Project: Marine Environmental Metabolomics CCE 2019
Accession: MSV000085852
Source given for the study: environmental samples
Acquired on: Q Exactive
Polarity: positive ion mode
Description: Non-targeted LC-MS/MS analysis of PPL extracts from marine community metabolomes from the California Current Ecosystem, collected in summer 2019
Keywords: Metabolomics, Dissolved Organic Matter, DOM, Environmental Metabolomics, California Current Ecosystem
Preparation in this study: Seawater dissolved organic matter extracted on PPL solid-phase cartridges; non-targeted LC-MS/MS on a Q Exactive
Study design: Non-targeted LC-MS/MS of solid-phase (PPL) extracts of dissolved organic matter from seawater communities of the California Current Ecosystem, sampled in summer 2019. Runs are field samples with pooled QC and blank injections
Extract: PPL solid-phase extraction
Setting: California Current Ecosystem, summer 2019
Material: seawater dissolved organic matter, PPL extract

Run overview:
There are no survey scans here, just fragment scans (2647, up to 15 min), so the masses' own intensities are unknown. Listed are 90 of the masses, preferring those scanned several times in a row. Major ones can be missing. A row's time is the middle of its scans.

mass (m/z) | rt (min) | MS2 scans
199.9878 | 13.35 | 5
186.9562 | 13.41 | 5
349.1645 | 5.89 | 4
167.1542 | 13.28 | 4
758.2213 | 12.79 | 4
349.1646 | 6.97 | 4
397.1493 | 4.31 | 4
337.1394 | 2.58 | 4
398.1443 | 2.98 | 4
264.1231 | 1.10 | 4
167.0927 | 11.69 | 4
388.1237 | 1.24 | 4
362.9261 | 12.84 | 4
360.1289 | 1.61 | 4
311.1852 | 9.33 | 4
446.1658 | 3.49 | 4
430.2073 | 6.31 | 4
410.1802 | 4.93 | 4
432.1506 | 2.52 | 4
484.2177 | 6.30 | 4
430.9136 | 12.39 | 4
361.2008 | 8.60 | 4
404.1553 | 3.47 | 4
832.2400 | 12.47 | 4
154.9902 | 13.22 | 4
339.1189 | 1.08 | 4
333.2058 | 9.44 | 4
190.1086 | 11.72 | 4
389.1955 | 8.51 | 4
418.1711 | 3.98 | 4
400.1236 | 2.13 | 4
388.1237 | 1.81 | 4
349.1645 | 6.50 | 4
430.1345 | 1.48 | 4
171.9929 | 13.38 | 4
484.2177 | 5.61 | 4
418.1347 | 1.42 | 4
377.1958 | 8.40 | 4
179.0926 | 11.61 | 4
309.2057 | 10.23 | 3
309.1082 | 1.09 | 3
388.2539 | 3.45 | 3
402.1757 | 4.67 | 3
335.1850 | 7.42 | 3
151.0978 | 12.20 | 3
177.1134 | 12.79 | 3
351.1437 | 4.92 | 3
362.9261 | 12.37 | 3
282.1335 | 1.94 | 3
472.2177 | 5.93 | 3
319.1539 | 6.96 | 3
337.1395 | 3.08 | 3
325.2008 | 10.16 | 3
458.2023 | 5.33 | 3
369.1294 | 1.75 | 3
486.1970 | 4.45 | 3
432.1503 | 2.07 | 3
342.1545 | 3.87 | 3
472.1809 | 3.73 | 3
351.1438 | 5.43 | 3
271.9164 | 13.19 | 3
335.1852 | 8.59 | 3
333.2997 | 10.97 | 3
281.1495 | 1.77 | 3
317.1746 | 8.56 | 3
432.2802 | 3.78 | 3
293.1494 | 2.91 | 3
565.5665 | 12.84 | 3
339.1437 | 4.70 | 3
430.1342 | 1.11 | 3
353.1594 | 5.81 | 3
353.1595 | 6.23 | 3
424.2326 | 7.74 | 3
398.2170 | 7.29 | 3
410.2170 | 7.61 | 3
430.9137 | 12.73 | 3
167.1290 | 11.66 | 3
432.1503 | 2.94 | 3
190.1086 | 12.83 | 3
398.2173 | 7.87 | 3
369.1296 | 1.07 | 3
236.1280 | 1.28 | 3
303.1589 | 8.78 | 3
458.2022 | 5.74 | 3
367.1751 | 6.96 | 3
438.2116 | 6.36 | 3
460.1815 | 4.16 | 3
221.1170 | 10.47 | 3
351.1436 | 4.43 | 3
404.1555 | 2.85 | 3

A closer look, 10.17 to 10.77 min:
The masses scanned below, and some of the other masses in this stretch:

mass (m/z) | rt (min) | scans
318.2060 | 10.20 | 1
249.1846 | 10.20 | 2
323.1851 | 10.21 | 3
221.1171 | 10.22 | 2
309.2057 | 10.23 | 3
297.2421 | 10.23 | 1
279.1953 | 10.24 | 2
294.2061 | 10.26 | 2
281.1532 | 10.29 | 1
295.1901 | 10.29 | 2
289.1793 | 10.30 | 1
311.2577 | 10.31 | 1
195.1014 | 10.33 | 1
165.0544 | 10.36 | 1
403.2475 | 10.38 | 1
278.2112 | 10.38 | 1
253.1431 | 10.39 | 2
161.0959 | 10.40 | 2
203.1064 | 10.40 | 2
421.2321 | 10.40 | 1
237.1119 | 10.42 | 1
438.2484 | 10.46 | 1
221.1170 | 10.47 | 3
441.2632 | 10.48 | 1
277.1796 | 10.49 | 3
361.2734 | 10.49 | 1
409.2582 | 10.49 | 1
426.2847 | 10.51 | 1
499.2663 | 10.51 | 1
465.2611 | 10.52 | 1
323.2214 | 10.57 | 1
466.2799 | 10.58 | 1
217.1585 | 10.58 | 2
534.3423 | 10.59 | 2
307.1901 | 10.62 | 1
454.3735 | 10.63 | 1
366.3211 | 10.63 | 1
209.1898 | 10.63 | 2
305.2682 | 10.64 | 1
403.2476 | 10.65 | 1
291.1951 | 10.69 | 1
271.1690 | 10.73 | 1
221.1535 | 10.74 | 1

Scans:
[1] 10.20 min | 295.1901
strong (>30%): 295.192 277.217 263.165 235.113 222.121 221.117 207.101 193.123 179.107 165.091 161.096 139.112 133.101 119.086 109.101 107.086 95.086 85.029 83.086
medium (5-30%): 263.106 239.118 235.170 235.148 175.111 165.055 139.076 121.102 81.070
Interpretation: Composition C17H27O4+; not identified further. (p = 1.00).
Peak formulas, by exact mass:
  295.192: C17H27O4+ precursor
  263.165: C16H23O3+
  235.170: C15H23O2+
  221.117: C13H17O3+
  193.123: C12H17O2+
  179.107: C11H15O2+
  175.111: C12H15O+
  165.091: C10H13O2+
  165.055: C9H9O3+
  161.096: C11H13O+
  139.112: C9H15O+
  139.076: C8H11O2+
  133.101: C10H13+
  121.102: C9H13+
  119.086: C9H11+
  109.101: C8H13+
  107.086: C8H11+
  95.086: C7H11+
  85.029: C4H5O2+
  83.086: C6H11+
  81.070: C6H9+

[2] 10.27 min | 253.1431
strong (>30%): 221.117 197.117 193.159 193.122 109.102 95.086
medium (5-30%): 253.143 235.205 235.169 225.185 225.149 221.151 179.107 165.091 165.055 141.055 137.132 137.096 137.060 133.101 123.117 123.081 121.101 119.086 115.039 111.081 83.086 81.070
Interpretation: Best ion formula, uncertain: C14H21O4+. (p = 0.86).
Peak formulas, by exact mass:
  253.143: C14H21O4+ precursor
  225.149: C13H21O3+
  221.117: C13H17O3+
  197.117: C11H17O3+
  193.122: C12H17O2+
  179.107: C11H15O2+
  165.091: C10H13O2+
  165.055: C9H9O3+
  141.055: C7H9O3+
  137.132: C10H17+
  137.096: C9H13O+
  137.060: C8H9O2+
  133.101: C10H13+
  123.117: C9H15+
  123.081: C8H11O+
  121.101: C9H13+
  119.086: C9H11+
  115.039: C5H7O3+
  111.081: C7H11O+
  109.102: C8H13+
  95.086: C7H11+
  83.086: C6H11+
  81.070: C6H9+

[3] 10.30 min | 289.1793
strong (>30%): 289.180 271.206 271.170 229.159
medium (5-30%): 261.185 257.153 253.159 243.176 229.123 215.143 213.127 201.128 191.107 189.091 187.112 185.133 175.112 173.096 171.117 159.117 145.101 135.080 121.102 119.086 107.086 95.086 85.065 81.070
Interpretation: Composition C18H25O3+; not identified further. (p = 0.98).
Peak formulas, by exact mass:
  289.180: C18H25O3+ precursor
  271.170: C18H23O2+
  261.185: C17H25O2+
  253.159: C18H21O+
  243.176: C17H23O+
  229.159: C16H21O+
  229.123: C15H17O2+
  215.143: C15H19O+
  213.127: C15H17O+
  201.128: C14H17O+
  191.107: C12H15O2+
  189.091: C12H13O2+
  187.112: C13H15O+
  185.133: C14H17+
  175.112: C12H15O+
  171.117: C13H15+
  159.117: C12H15+
  135.080: C9H11O+
  121.102: C9H13+
  119.086: C9H11+
  107.086: C8H11+
  95.086: C7H11+
  85.065: C5H9O+
  81.070: C6H9+

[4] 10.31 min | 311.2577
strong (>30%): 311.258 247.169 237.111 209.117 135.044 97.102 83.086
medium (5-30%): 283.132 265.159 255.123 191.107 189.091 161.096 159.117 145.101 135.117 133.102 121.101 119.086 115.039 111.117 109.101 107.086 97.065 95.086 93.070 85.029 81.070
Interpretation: Best ion formula, uncertain: C19H35O3+. (p = 0.85).
Possible structures for C19H34O3 [M+H]+ (probability):
  S-Methoprene, COC(C)(C)CCCC(C)CC=CC(C)=CC(=O)OC(C)C: 0.20
  something else: 0.80
Peak formulas, by exact mass:
  311.258: C19H35O3+ precursor
  161.096: C11H13O+
  159.117: C12H15+
  135.117: C10H15+
  133.102: C10H13+
  121.101: C9H13+
  119.086: C9H11+
  115.039: C5H7O3+
  111.117: C8H15+
  109.101: C8H13+
  107.086: C8H11+
  97.102: C7H13+
  97.065: C6H9O+
  95.086: C7H11+
  93.070: C7H9+
  85.029: C4H5O2+
  83.086: C6H11+
  81.070: C6H9+

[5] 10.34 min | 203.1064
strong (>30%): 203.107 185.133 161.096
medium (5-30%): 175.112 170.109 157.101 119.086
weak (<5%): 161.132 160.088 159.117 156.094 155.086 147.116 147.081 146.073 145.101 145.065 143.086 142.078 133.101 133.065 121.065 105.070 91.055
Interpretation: Composition C13H15O2+; not identified further. (p = 1.00).
Peak formulas, by exact mass:
  203.107: C13H15O2+ precursor
  175.112: C12H15O+
  161.096: C11H13O+
  157.101: C12H13+
  133.101: C10H13+
  119.086: C9H11+

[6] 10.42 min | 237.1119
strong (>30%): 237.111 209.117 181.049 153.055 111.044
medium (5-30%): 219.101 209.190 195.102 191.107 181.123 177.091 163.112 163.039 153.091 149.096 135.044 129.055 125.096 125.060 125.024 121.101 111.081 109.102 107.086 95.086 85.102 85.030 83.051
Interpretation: Composition C13H17O4+; not identified further. (p = 0.99).
Peak formulas, by exact mass:
  237.111: C13H17O4+ precursor
  219.101: C13H15O3+
  209.117: C12H17O3+
  195.102: C11H15O3+
  191.107: C12H15O2+
  181.123: C11H17O2+
  181.049: C9H9O4+
  177.091: C11H13O2+
  163.112: C11H15O+
  163.039: C9H7O3+
  153.091: C9H13O2+
  153.055: C8H9O3+
  149.096: C10H13O+
  135.044: C8H7O2+
  129.055: C6H9O3+
  125.096: C8H13O+
  125.060: C7H9O2+
  125.024: C6H5O3+
  121.101: C9H13+
  111.081: C7H11O+
  111.044: C6H7O2+
  109.102: C8H13+
  107.086: C8H11+
  95.086: C7H11+
  85.102: C6H13+

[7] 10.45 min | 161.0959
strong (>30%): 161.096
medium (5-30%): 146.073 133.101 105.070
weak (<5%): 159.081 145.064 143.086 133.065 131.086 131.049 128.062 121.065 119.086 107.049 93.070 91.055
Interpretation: Composition C11H13O+; not identified further. (p = 1.00).
Peak formulas, by exact mass:
  161.096: C11H13O+ precursor
  146.073: C10H10O+•
  145.064: C10H9O+
  143.086: C11H11+
  133.101: C10H13+
  133.065: C9H9O+
  131.086: C10H11+
  131.049: C9H7O+
  121.065: C8H9O+
  119.086: C9H11+
  107.049: C7H7O+
  105.070: C8H9+
  93.070: C7H9+
  91.055: C7H7+

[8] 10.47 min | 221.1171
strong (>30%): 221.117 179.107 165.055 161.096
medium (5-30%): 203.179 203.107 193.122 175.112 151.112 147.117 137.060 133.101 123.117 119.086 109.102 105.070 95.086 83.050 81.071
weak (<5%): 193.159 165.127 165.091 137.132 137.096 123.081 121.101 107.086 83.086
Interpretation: Composition C13H17O3+; not identified further. (p = 1.00).
Peak formulas, by exact mass:
  221.117: C13H17O3+ precursor
  203.107: C13H15O2+
  193.122: C12H17O2+
  179.107: C11H15O2+
  175.112: C12H15O+
  165.127: C11H17O+
  165.055: C9H9O3+
  161.096: C11H13O+
  151.112: C10H15O+
  147.117: C11H15+
  137.132: C10H17+
  137.060: C8H9O2+
  133.101: C10H13+
  123.117: C9H15+
  123.081: C8H11O+
  119.086: C9H11+
  109.102: C8H13+
  107.086: C8H11+
  105.070: C8H9+
  95.086: C7H11+
  83.086: C6H11+
  83.050: C5H7O+
  81.071: C6H9+

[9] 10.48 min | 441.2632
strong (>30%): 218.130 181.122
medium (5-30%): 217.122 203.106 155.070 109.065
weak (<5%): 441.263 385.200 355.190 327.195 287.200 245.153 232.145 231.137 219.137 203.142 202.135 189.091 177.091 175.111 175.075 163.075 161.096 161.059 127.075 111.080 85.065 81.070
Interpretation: Best ion formula, uncertain: C27H37O5+. A better scan would help confirm this.

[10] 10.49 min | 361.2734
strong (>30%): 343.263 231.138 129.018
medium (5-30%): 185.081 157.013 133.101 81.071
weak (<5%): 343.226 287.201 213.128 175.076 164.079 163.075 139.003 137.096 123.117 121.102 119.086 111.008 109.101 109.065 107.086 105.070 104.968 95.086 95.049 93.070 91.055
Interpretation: Composition C23H37O3+; not identified further.

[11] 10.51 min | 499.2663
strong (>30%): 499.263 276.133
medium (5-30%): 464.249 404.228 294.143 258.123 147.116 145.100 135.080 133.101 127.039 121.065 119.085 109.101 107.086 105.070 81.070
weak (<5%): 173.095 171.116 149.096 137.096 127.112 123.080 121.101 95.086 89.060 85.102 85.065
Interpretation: By mass alone: 127.039 C6H7O3+, 109.101 C8H13+, 107.086 C8H11+, 105.070 C8H9+, 95.086 C7H11+, 85.065 C5H9O+, 81.070 C6H9+. No formula scored well. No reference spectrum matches.

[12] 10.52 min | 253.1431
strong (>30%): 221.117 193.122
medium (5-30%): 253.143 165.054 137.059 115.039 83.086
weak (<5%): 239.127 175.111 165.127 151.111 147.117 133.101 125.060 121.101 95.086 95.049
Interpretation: Ion C14H21O4+, likely [M+H]+ of C14H20O4; structure open. (p = 0.98).
Possible structures for C14H20O4 [M+H]+ (probability):
  COC(=O)CCC(=O)C1=C(C)C(=O)CCC1(C)C (in silico): 0.09
  COC(=O)C1(C)CC2C(=O)CC1(C)C(=O)C2(C)C: 0.07
  something else: 0.84
Peak formulas, by exact mass:
  253.143: C14H21O4+ precursor
  193.122: C12H17O2+
  165.054: C9H9O3+
  137.059: C8H9O2+
  115.039: C5H7O3+
  83.086: C6H11+

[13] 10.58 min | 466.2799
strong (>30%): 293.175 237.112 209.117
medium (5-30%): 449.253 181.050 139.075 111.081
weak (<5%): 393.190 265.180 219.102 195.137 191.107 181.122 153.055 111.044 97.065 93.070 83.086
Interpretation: Ion C25H40NO7+, likely [M+NH4]+ of C25H36O7; structure open. (p = 0.88).
Peak formulas, by exact mass:
  449.253: C25H37O7+
  293.175: C17H25O4+
  237.112: C13H17O4+
  209.117: C12H17O3+
  191.107: C12H15O2+
  181.050: C9H9O4+
  139.075: C8H11O2+
  111.081: C7H11O+

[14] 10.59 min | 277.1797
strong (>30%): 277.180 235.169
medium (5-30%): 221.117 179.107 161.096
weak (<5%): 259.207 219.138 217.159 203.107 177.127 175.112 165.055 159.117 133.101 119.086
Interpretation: Composition C17H25O3+; not identified further. (p = 1.00).
Possible structures for C17H24O3 [M+H]+ (probability):
  CC(=O)OC=C1C=C(C(C)(C)C)C(=O)C(C(C)(C)C)=C1: 0.24
  (3,6-ditert-butyl-2-formylphenyl) acetate, CC(=O)Oc1c(C(C)(C)C)ccc(C(C)(C)C)c1C=O: 0.03
  something else: 0.73
Peak formulas, by exact mass:
  277.180: C17H25O3+ precursor
  235.169: C15H23O2+
  221.117: C13H17O3+
  179.107: C11H15O2+
  161.096: C11H13O+

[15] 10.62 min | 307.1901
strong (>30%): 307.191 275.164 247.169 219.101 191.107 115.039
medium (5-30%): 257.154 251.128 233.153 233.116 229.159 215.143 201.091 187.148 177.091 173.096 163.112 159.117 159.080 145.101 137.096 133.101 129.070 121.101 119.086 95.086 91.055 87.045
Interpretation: Composition C18H27O4+; not identified further. (p = 1.00).
Peak formulas, by exact mass:
  307.191: C18H27O4+ precursor
  275.164: C17H23O3+
  257.154: C17H21O2+
  251.128: C14H19O4+
  247.169: C16H23O2+
  229.159: C16H21O+
  219.101: C13H15O3+
  215.143: C15H19O+
  191.107: C12H15O2+
  187.148: C14H19+
  177.091: C11H13O2+
  163.112: C11H15O+
  159.117: C12H15+
  159.080: C11H11O+
  137.096: C9H13O+
  133.101: C10H13+
  129.070: C10H9+
  121.101: C9H13+
  119.086: C9H11+
  115.039: C5H7O3+
  95.086: C7H11+
  91.055: C7H7+
  87.045: C4H7O2+

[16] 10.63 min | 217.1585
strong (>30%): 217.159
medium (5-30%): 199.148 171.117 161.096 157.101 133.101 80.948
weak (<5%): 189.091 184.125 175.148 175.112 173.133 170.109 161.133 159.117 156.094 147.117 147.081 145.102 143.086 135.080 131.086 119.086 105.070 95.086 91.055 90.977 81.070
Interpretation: Composition C15H21O+; not identified further. (p = 1.00).
Peak formulas, by exact mass:
  217.159: C15H21O+ precursor
  199.148: C15H19+
  184.125: C14H16+•
  175.148: C13H19+
  175.112: C12H15O+
  173.133: C13H17+
  171.117: C13H15+
  170.109: C13H14+•
  161.133: C12H17+
  161.096: C11H13O+
  159.117: C12H15+
  157.101: C12H13+
  147.117: C11H15+
  147.081: C10H11O+
  143.086: C11H11+
  135.080: C9H11O+
  133.101: C10H13+
  131.086: C10H11+
  119.086: C9H11+
  105.070: C8H9+
  95.086: C7H11+
  91.055: C7H7+
  81.070: C6H9+

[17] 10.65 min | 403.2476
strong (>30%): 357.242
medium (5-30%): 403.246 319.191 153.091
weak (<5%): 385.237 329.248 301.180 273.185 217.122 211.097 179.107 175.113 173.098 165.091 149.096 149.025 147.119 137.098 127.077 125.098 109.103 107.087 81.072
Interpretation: Ion C24H35O5+, likely [M+H]+ of C24H34O5; structure open. (p = 0.71).
Possible structures for C24H34O5 [M+H]+ (probability):
  CC(C)C1C2=C(OC3C1C(=O)C(C)(C)C(=O)C3(C)C)C(C)(C)C(=O)C(C)(C)C2=O (in silico): 0.08
  CC(C)C1CC2(CCC3CC2C3(C)C(=O)O)OC2=C1C(=O)C(C)(C)C(=O)C2(C)C (in silico): 0.03
  something else: 0.89
Peak formulas, by exact mass:
  403.246: C24H35O5+ precursor
  357.242: C23H33O3+
  319.191: C19H27O4+
  153.091: C9H13O2+
  149.096: C10H13O+

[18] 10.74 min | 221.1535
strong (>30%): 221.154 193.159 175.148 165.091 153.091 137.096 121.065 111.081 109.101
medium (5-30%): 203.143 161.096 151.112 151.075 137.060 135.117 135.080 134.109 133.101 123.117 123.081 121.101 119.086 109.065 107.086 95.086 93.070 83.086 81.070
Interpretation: Composition C14H21O2+; not identified further. (p = 1.00).
Peak formulas, by exact mass:
  221.154: C14H21O2+ precursor
  203.143: C14H19O+
  193.159: C13H21O+
  175.148: C13H19+
  165.091: C10H13O2+
  161.096: C11H13O+
  153.091: C9H13O2+
  151.112: C10H15O+
  151.075: C9H11O2+
  137.096: C9H13O+
  137.060: C8H9O2+
  135.117: C10H15+
  135.080: C9H11O+
  134.109: C10H14+•
  133.101: C10H13+
  123.117: C9H15+
  123.081: C8H11O+
  121.101: C9H13+
  121.065: C8H9O+
  119.086: C9H11+
  111.081: C7H11O+
  109.101: C8H13+
  109.065: C7H9O+
  107.086: C8H11+
  95.086: C7H11+
  93.070: C7H9+
  83.086: C6H11+
  81.070: C6H9+

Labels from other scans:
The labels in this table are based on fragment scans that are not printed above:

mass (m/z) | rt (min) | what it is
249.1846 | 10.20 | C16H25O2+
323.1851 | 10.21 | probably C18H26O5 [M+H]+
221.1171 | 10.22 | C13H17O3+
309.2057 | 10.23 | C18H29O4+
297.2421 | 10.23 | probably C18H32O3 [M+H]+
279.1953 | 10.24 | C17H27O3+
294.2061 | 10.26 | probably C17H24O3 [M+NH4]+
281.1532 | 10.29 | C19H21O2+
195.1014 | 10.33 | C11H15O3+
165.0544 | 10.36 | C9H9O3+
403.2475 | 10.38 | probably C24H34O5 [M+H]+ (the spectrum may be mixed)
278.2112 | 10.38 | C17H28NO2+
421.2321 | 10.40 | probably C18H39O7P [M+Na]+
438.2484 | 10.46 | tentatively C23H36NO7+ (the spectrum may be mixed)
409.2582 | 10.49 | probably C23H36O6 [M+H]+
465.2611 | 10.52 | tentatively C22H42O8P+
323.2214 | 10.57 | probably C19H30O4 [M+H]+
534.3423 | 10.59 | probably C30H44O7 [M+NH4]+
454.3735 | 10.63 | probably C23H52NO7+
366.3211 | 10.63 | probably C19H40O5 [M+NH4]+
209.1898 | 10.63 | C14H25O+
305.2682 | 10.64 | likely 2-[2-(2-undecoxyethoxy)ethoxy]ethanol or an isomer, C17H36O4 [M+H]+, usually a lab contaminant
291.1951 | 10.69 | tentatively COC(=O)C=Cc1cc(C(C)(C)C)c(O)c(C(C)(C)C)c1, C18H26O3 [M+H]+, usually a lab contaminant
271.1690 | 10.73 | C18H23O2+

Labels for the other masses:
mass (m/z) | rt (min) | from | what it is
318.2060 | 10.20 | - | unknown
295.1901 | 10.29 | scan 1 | C17H27O4+
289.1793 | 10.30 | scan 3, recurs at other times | C18H25O3+ (perhaps background, or a peak's tail)
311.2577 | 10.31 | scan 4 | tentatively C19H35O3+
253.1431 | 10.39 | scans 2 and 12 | probably C14H20O4 [M+H]+
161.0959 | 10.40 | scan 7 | C11H13O+
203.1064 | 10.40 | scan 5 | C13H15O2+
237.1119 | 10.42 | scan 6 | C13H17O4+
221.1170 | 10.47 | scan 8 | C13H17O3+
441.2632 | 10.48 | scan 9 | tentatively C27H37O5+
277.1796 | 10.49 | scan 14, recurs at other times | C17H25O3+ (perhaps background, or a peak's tail)
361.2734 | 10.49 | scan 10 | probably C23H37O3+
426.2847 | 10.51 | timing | probably [M+NH4]+ of the molecule that gives 409.2582 (C23H36O6)
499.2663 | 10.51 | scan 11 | unknown
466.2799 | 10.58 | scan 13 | probably C25H36O7 [M+NH4]+
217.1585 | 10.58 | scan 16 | C15H21O+
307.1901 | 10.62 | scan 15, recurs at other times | C18H27O4+ (perhaps background, or a peak's tail)
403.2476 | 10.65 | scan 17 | probably C24H34O5 [M+H]+
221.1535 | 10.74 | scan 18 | C14H21O2+

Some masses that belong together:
- At 10.49 min, 2 masses probably come from one molecule, C23H36O6: 409.2582 [M+H]+ and 426.2847 [M+NH4]+.